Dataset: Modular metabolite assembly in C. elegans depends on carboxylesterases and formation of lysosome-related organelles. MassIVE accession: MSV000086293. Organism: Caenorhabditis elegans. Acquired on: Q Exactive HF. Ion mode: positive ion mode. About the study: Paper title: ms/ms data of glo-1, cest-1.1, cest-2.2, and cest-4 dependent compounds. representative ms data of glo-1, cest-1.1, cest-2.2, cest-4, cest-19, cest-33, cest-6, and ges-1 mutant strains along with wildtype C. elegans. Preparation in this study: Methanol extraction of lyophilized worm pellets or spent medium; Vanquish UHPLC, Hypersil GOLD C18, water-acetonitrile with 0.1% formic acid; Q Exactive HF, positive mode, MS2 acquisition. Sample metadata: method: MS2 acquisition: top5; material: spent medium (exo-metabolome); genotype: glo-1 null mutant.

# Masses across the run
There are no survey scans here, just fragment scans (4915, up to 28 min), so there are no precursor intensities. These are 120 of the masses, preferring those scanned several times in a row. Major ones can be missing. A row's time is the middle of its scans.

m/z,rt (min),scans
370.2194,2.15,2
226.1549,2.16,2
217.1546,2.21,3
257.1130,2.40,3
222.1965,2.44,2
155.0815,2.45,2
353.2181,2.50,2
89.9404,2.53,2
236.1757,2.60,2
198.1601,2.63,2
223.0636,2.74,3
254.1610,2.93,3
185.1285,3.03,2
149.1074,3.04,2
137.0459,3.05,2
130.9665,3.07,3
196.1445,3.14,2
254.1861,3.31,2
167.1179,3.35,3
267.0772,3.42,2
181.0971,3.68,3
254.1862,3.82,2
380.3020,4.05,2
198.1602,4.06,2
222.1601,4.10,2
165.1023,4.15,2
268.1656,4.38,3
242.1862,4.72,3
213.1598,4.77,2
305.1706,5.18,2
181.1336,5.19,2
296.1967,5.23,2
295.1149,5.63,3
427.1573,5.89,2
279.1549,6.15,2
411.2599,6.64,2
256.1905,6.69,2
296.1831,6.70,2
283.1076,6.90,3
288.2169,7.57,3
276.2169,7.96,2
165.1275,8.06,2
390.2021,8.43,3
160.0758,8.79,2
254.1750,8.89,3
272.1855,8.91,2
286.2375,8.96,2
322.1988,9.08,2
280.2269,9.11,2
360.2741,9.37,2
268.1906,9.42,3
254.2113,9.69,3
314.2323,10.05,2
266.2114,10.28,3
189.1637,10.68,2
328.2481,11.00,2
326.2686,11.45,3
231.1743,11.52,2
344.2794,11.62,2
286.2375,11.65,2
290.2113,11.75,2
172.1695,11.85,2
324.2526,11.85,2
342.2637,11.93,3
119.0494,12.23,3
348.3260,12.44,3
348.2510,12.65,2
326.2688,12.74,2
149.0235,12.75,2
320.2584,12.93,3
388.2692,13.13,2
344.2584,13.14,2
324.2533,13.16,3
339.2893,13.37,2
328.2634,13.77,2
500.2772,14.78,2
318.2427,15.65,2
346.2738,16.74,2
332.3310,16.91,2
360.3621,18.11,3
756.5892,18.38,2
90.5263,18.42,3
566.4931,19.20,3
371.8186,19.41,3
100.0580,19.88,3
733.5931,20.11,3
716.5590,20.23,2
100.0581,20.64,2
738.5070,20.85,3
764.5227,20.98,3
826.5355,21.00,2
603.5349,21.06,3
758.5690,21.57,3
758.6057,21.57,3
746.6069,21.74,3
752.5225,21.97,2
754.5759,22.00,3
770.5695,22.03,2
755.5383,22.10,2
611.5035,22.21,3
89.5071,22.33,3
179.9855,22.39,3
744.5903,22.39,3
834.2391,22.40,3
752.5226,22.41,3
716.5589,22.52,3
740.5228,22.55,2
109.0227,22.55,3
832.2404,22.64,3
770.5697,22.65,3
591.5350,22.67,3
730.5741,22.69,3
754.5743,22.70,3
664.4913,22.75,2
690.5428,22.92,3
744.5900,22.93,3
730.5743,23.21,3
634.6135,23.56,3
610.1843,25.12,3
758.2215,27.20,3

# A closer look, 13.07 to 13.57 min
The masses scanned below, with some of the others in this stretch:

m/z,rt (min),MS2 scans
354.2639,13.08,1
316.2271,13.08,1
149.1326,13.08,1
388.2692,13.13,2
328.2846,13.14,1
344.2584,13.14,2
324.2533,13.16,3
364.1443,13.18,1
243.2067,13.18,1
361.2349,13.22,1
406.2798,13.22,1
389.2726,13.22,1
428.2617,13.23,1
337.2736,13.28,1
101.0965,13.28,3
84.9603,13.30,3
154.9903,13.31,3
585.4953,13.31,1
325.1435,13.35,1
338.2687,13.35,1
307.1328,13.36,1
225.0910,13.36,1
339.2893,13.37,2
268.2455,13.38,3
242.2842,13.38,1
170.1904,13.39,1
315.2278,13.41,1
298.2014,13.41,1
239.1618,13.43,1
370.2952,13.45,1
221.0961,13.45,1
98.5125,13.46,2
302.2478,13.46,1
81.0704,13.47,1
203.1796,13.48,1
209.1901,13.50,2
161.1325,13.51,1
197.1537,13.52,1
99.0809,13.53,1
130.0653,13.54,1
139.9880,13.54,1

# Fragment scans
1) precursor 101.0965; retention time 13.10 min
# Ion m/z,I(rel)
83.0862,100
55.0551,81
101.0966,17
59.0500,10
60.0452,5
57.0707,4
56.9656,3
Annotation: Likely formula C6H12O ([M+H]+, ion C6H13O+). Estimated probability 0.89.
Ranked candidates for C6H12O [M+H]+: Ethyl isopropyl ketone, CCC(=O)C(C)C: 0.12 | Methyl isobutyl ketone, CC(=O)CC(C)C: 0.03 | not listed: 0.85
Assigned peaks: m/z 101.0966 precursor | m/z 83.0862 C6H11+ (H2O lost) | m/z 59.0500 C3H7O+ (C3H6 lost) | m/z 55.0551 C4H7+ (C2H6O lost)

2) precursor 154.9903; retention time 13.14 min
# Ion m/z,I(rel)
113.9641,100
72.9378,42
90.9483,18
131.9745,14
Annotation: Reads as inorganic or metal-containing ion. Estimated probability 0.80.

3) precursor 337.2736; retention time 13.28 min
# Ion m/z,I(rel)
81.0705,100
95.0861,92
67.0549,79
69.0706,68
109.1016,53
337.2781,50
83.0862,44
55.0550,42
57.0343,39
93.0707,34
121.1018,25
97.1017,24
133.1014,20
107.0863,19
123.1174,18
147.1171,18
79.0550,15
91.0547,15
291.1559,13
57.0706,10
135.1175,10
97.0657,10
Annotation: [M+H-H2O]+ of MG 18:2, C21H38O4. Estimated probability 0.90.
Assigned peaks: m/z 337.2781 precursor | m/z 147.1171 C11H15+ | m/z 135.1175 C10H15+ | m/z 133.1014 C10H13+ | m/z 123.1174 C9H15+ | m/z 121.1018 C9H13+ | m/z 109.1016 C8H13+ | m/z 107.0863 C8H11+ | m/z 97.1017 C7H13+ | m/z 97.0657 C6H9O+ | m/z 95.0861 C7H11+ | m/z 93.0707 C7H9+ | m/z 91.0547 C7H7+ | m/z 83.0862 C6H11+ | m/z 81.0705 C6H9+ | m/z 79.0550 C6H7+ | m/z 69.0706 C5H9+ | m/z 67.0549 C5H7+ | m/z 57.0706 C4H9+ | m/z 57.0343 C3H5O+ | m/z 55.0550 C4H7+

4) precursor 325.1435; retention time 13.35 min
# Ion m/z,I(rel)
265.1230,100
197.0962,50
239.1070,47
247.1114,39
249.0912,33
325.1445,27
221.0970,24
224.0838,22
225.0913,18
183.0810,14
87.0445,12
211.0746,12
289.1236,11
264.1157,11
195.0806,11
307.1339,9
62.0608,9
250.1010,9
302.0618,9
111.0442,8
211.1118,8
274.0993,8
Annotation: Ion formula C20H21O4+; adduct and structure open. Estimated probability 1.00.
Assigned peaks: m/z 325.1445 precursor | m/z 307.1339 C20H19O3+ (H2O lost) | m/z 289.1236 C20H17O2+ (2 H2O lost) | m/z 265.1230 C18H17O2+ (C2H4O2 lost) | m/z 264.1157 C18H16O2+• | m/z 249.0912 C17H13O2+ (C3H8O2 lost) | m/z 239.1070 C16H15O2+ (C4H6O2 lost) | m/z 225.0913 C15H13O2+ | m/z 224.0838 C15H12O2+• | m/z 221.0970 C16H13O+ | m/z 211.1118 C15H15O+ | m/z 197.0962 C14H13O+ | m/z 195.0806 C14H11O+ | m/z 183.0810 C13H11O+ | m/z 111.0442 C6H7O2+ | m/z 87.0445 C4H7O2+

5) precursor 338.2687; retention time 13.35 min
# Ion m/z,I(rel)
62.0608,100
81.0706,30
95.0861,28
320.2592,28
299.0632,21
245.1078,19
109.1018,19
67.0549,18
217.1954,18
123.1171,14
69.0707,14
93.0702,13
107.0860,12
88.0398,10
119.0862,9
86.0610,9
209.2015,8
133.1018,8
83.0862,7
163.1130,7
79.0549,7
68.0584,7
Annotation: A weak lead: NAE 18:3;O, C20H35NO3, [M+H]+. Estimated probability 0.80.
Assigned peaks: m/z 320.2592 C20H34NO2+ (H2O lost) | m/z 217.1954 C16H25+ | m/z 163.1130 C11H15O+ | m/z 133.1018 C10H13+ | m/z 123.1171 C9H15+ | m/z 119.0862 C9H11+ | m/z 109.1018 C8H13+ | m/z 107.0860 C8H11+ | m/z 95.0861 C7H11+ | m/z 93.0702 C7H9+ | m/z 88.0398 C3H6NO2+ | m/z 86.0610 C4H8NO+ | m/z 83.0862 C6H11+ | m/z 81.0706 C6H9+ | m/z 79.0549 C6H7+ | m/z 69.0707 C5H9+ | m/z 67.0549 C5H7+ | m/z 62.0608 C2H8NO+

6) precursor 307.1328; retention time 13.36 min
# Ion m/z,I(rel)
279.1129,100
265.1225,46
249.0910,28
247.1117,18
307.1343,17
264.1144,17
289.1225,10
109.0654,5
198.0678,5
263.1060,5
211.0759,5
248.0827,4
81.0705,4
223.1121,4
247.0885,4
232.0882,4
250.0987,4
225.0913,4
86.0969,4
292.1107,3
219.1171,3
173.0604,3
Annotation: Ion formula C20H19O3+; adduct and structure open.

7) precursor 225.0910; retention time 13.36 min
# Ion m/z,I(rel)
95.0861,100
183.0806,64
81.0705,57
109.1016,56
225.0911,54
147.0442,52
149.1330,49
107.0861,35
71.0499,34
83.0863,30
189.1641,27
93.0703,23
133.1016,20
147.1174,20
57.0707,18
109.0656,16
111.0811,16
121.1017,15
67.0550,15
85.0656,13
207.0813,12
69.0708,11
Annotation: Ion formula C15H13O2+; adduct and structure open.

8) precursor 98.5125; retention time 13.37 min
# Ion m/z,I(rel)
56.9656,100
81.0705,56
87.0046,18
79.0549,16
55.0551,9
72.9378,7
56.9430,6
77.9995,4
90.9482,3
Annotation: Not annotated.

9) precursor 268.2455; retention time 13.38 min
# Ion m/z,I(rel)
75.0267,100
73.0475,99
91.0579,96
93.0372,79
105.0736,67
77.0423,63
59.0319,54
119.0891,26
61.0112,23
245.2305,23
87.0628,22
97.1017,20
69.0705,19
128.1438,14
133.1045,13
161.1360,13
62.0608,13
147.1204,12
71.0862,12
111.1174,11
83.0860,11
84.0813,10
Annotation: Fragments with one fitting formula: 62.0608 C2H8NO+.

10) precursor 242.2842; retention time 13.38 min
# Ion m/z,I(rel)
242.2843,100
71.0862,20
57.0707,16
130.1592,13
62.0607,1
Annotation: Ion formula C16H36N+; adduct and structure open. Estimated probability 1.00.
Assigned peaks: m/z 242.2843 precursor | m/z 130.1592 C8H20N+ | m/z 71.0862 C5H11+ | m/z 57.0707 C4H9+

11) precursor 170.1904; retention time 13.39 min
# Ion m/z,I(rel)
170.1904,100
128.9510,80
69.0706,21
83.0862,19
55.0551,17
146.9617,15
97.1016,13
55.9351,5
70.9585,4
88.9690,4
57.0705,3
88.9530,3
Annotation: Ion formula C11H24N+; adduct and structure open.

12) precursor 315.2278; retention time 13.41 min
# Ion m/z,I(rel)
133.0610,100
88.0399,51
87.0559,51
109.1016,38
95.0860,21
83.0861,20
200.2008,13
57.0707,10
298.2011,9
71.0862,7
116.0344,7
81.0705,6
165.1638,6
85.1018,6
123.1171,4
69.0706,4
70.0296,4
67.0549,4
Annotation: Likely formula C16H30N2O4 ([M+H]+, ion C16H31N2O4+). Estimated probability 0.99.
Assigned peaks: m/z 200.2008 C12H26NO+ | m/z 165.1638 C12H21+ | m/z 133.0610 C4H9N2O3+ | m/z 116.0344 C4H6NO3+ | m/z 109.1016 C8H13+ | m/z 95.0860 C7H11+ | m/z 88.0399 C3H6NO2+ | m/z 87.0559 C3H7N2O+ | m/z 85.1018 C6H13+ | m/z 83.0861 C6H11+ | m/z 81.0705 C6H9+ | m/z 71.0862 C5H11+ | m/z 57.0707 C4H9+

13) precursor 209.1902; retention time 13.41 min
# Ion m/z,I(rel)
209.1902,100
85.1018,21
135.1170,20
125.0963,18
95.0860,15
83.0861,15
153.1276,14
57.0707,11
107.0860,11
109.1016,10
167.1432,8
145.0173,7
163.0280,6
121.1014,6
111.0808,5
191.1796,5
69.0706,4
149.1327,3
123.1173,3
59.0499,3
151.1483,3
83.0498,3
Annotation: Ion formula C14H25O+; adduct and structure open. Estimated probability 1.00.
Assigned peaks: m/z 209.1902 precursor | m/z 191.1796 C14H23+ (H2O lost) | m/z 167.1432 C11H19O+ (C3H6 lost) | m/z 153.1276 C10H17O+ (C4H8 lost) | m/z 151.1483 C11H19+ (C3H6O lost) | m/z 149.1327 C11H17+ (C3H8O lost) | m/z 135.1170 C10H15+ (C4H10O lost) | m/z 125.0963 C8H13O+ (C6H12 lost) | m/z 123.1173 C9H15+ (C5H10O lost) | m/z 121.1014 C9H13+ (C5H12O lost) | m/z 111.0808 C7H11O+ (C7H14 lost) | m/z 109.1016 C8H13+ | m/z 107.0860 C8H11+ | m/z 95.0860 C7H11+ | m/z 85.1018 C6H13+ | m/z 83.0861 C6H11+ | m/z 83.0498 C5H7O+ | m/z 69.0706 C5H9+ | m/z 59.0499 C3H7O+ | m/z 57.0707 C4H9+

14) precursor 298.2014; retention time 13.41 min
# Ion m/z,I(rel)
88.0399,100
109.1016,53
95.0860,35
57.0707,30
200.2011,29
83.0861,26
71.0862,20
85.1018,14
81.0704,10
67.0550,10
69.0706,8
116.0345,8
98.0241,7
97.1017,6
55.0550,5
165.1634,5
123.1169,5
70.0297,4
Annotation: Comes out with scan 12, and the two masses fit one molecule, C16H30N2O4, as [M+H]+ there and [M+H-NH3]+ here. So this ion is probably C16H28NO4+.
Assigned peaks: m/z 200.2011 C12H26NO+ (C4H2O3 lost) | m/z 123.1169 C9H15+ | m/z 116.0345 C4H6NO3+ | m/z 109.1016 C8H13+ | m/z 98.0241 C4H4NO2+ | m/z 97.1017 C7H13+ | m/z 95.0860 C7H11+ | m/z 88.0399 C3H6NO2+ | m/z 85.1018 C6H13+ | m/z 83.0861 C6H11+ | m/z 81.0704 C6H9+ | m/z 71.0862 C5H11+ | m/z 69.0706 C5H9+ | m/z 67.0550 C5H7+ | m/z 57.0707 C4H9+ | m/z 55.0550 C4H7+

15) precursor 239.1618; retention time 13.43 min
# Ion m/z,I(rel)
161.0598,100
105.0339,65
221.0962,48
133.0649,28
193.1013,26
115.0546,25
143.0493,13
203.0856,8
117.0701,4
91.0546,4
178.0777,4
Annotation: Not annotated.

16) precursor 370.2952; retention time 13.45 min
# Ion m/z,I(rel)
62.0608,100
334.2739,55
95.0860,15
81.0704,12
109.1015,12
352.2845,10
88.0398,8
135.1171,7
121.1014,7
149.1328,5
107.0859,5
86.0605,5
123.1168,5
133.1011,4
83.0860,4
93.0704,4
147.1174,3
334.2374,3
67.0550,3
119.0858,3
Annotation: Ion formula C21H40NO4+; adduct and structure open. Estimated probability 0.99.
Assigned peaks: m/z 149.1328 C11H17+ | m/z 135.1171 C10H15+ | m/z 133.1011 C10H13+ | m/z 123.1168 C9H15+ | m/z 121.1014 C9H13+ | m/z 109.1015 C8H13+ | m/z 107.0859 C8H11+ | m/z 95.0860 C7H11+ | m/z 88.0398 C3H6NO2+ | m/z 86.0605 C4H8NO+ | m/z 83.0860 C6H11+ | m/z 81.0704 C6H9+ | m/z 62.0608 C2H8NO+

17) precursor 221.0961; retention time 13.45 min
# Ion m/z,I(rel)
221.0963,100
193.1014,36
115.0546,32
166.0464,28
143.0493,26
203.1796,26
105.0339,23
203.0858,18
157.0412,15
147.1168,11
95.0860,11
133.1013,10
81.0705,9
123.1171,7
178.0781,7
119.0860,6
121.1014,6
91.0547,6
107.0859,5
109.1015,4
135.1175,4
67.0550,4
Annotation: Likely formula C16H12O ([M+H]+, ion C16H13O+). Estimated probability 0.88.
Ranked candidates for C16H12O [M+H]+: 2,5-diphenylfuran, c1ccc(-c2ccc(-c3ccccc3)o2)cc1: 0.33 | not listed: 0.67
Assigned peaks: m/z 221.0963 precursor | m/z 203.0858 C16H11+ (H2O lost) | m/z 193.1014 C15H13+ (CO lost) | m/z 178.0781 C14H10+• | m/z 143.0493 C10H7O+ (C6H6 lost) | m/z 115.0546 C9H7+ | m/z 105.0339 C7H5O+ | m/z 91.0547 C7H7+ | m/z 67.0550 C5H7+

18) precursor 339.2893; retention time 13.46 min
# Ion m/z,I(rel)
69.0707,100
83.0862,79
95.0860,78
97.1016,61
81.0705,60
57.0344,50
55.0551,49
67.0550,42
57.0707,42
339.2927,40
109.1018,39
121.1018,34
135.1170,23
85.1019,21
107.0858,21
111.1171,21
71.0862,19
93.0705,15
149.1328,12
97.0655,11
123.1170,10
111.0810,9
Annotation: Likely formula C21H40O4 ([M+H-H2O]+, ion C21H39O3+). Estimated probability 0.98.
Assigned peaks: m/z 339.2927 precursor | m/z 149.1328 C11H17+ | m/z 135.1170 C10H15+ | m/z 123.1170 C9H15+ | m/z 121.1018 C9H13+ | m/z 111.1171 C8H15+ | m/z 111.0810 C7H11O+ | m/z 109.1018 C8H13+ | m/z 107.0858 C8H11+ | m/z 97.1016 C7H13+ | m/z 97.0655 C6H9O+ | m/z 95.0860 C7H11+ | m/z 93.0705 C7H9+ | m/z 85.1019 C6H13+ | m/z 83.0862 C6H11+ | m/z 81.0705 C6H9+ | m/z 71.0862 C5H11+ | m/z 69.0707 C5H9+ | m/z 67.0550 C5H7+ | m/z 57.0707 C4H9+ | m/z 57.0344 C3H5O+ | m/z 55.0551 C4H7+

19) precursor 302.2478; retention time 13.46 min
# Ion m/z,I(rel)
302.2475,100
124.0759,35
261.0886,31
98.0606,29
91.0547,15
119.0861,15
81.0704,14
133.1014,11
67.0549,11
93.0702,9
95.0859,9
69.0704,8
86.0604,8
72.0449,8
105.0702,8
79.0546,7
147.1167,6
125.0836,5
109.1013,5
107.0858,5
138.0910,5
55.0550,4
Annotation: Ion formula C20H32NO+; adduct and structure open. Estimated probability 0.98.
Assigned peaks: m/z 302.2475 precursor | m/z 147.1167 C11H15+ | m/z 138.0910 C8H12NO+ | m/z 133.1014 C10H13+ | m/z 124.0759 C7H10NO+ | m/z 119.0861 C9H11+ | m/z 109.1013 C8H13+ | m/z 107.0858 C8H11+ | m/z 105.0702 C8H9+ | m/z 98.0606 C5H8NO+ | m/z 95.0859 C7H11+ | m/z 93.0702 C7H9+ | m/z 91.0547 C7H7+ | m/z 86.0604 C4H8NO+ | m/z 81.0704 C6H9+ | m/z 79.0546 C6H7+ | m/z 72.0449 C3H6NO+ | m/z 69.0704 C5H9+ | m/z 67.0549 C5H7+ | m/z 55.0550 C4H7+

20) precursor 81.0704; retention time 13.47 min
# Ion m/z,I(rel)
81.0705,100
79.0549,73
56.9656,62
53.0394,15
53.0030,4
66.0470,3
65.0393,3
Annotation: Losses from the precursor: C2H4 to 53.0394. Fragments with one fitting formula: 79.0549 C6H7+.

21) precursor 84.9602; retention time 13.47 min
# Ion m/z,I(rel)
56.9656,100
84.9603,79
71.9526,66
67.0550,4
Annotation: Reads as inorganic or metal-containing ion. Estimated probability 0.80.

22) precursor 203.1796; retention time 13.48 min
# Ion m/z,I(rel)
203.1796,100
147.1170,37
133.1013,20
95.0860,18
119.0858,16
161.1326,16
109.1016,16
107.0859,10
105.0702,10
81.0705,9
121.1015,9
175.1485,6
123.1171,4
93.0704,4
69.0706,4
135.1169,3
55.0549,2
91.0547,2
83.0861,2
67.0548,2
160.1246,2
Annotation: Ion formula C15H23+; adduct and structure open. Estimated probability 1.00.
Assigned peaks: m/z 203.1796 precursor | m/z 175.1485 C13H19+ (C2H4 lost) | m/z 161.1326 C12H17+ (C3H6 lost) | m/z 147.1170 C11H15+ (C4H8 lost) | m/z 135.1169 C10H15+ (C5H8 lost) | m/z 133.1013 C10H13+ (C5H10 lost) | m/z 123.1171 C9H15+ (C6H8 lost) | m/z 121.1015 C9H13+ (C6H10 lost) | m/z 119.0858 C9H11+ (C6H12 lost) | m/z 109.1016 C8H13+ (C7H10 lost) | m/z 107.0859 C8H11+ (C7H12 lost) | m/z 105.0702 C8H9+ (C7H14 lost) | m/z 95.0860 C7H11+ | m/z 93.0704 C7H9+ | m/z 91.0547 C7H7+ | m/z 83.0861 C6H11+ | m/z 81.0705 C6H9+ | m/z 69.0706 C5H9+ | m/z 67.0548 C5H7+ | m/z 55.0549 C4H7+

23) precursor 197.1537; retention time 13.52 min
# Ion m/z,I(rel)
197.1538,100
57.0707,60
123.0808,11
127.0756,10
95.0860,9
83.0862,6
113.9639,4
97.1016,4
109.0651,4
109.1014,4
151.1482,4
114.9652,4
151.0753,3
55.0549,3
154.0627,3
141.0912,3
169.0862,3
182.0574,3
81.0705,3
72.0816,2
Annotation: Likely formula C12H20O2 ([M+H]+, ion C12H21O2+). Estimated probability 0.92.
Assigned peaks: m/z 197.1538 precursor | m/z 151.1482 C11H19+ (CH2O2 lost) | m/z 141.0912 C8H13O2+ (C4H8 lost) | m/z 127.0756 C7H11O2+ (C5H10 lost) | m/z 123.0808 C8H11O+ (C4H10O lost) | m/z 109.1014 C8H13+ (C4H8O2 lost) | m/z 109.0651 C7H9O+ (C5H12O lost) | m/z 97.1016 C7H13+ | m/z 95.0860 C7H11+ | m/z 83.0862 C6H11+ | m/z 81.0705 C6H9+ | m/z 57.0707 C4H9+ | m/z 55.0549 C4H7+

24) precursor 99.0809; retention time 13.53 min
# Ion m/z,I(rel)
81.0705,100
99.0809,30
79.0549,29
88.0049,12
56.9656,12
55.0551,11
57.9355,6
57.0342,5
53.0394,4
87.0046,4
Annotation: Likely formula C6H10O ([M+H]+, ion C6H11O+). Estimated probability 0.79.
Ranked candidates for C6H10O [M+H]+: Cyclohexanone, O=C1CCCCC1: 0.10 | not listed: 0.90
Assigned peaks: m/z 99.0809 precursor | m/z 81.0705 C6H9+ (H2O lost) | m/z 57.0342 C3H5O+ (C3H6 lost) | m/z 55.0551 C4H7+ (C2H4O lost) | m/z 53.0394 C4H5+ (C2H6O lost)

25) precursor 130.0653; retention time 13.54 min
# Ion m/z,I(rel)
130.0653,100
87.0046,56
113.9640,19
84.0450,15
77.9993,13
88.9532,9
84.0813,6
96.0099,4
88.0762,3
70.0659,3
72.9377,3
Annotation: Ion formula probably C9H8N+. The call may need more than this one scan. Some main peaks are unassigned, so the spectrum may be mixed.

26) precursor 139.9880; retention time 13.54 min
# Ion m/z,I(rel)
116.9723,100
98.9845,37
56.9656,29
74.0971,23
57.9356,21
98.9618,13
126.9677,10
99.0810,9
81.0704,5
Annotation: Reads as inorganic or metal-containing ion. Estimated probability 0.80.

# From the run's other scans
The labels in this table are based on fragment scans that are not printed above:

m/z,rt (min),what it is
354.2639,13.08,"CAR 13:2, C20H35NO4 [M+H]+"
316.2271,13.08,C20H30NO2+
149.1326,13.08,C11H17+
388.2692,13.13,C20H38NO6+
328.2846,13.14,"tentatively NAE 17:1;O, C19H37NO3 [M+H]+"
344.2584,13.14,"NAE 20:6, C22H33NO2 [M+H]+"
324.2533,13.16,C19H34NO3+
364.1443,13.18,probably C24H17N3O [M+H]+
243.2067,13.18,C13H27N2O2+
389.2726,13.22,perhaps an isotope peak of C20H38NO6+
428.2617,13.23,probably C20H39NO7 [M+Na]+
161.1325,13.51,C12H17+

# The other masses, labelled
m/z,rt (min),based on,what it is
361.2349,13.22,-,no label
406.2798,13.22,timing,probably [M+H]+ of the molecule that gives 428.2617 (C20H39NO7)
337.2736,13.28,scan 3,"MG 18:2, C21H38O4 [M+H-H2O]+"
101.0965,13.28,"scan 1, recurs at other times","probably C6H12O [M+H]+ (perhaps background, or a peak's tail)"
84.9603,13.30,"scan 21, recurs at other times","probably an inorganic or metal-containing ion (perhaps background, or a peak's tail)"
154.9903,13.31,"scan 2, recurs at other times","probably an inorganic or metal-containing ion (perhaps background, or a peak's tail)"
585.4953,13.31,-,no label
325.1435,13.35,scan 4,C20H21O4+
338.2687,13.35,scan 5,"tentatively NAE 18:3;O, C20H35NO3 [M+H]+"
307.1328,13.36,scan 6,probably C20H19O3+
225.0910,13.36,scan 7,probably C15H13O2+
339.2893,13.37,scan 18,probably C21H40O4 [M+H-H2O]+
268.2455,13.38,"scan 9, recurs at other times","no label (perhaps background, or a peak's tail)"
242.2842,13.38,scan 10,C16H36N+
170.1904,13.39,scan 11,probably C11H24N+
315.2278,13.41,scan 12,probably C16H30N2O4 [M+H]+
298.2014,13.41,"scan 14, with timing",probably [M+H-NH3]+ of the molecule that gives 315.2278 (C16H30N2O4)
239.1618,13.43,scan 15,no label
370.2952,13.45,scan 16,C21H40NO4+
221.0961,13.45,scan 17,probably C16H12O [M+H]+
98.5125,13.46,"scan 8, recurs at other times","no label (perhaps background, or a peak's tail)"
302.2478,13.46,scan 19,C20H32NO+
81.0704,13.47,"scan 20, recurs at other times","no label (perhaps background, or a peak's tail)"
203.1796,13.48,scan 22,C15H23+
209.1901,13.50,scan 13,C14H25O+
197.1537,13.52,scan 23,probably C12H20O2 [M+H]+
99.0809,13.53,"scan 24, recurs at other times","probably C6H10O [M+H]+ (perhaps background, or a peak's tail)"
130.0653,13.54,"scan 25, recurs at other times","tentatively C9H8N+ (the spectrum may be mixed) (perhaps background, or a peak's tail)"
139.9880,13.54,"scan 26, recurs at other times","probably an inorganic or metal-containing ion (perhaps background, or a peak's tail)"

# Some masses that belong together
- At 13.23 min, 2 masses probably come from one molecule, C20H39NO7: 428.2617 [M+Na]+ and 406.2798 [M+H]+.
- At 13.41 min, 2 masses probably come from one molecule, C16H30N2O4: 315.2278 [M+H]+ and 298.2014 [M+H-NH3]+.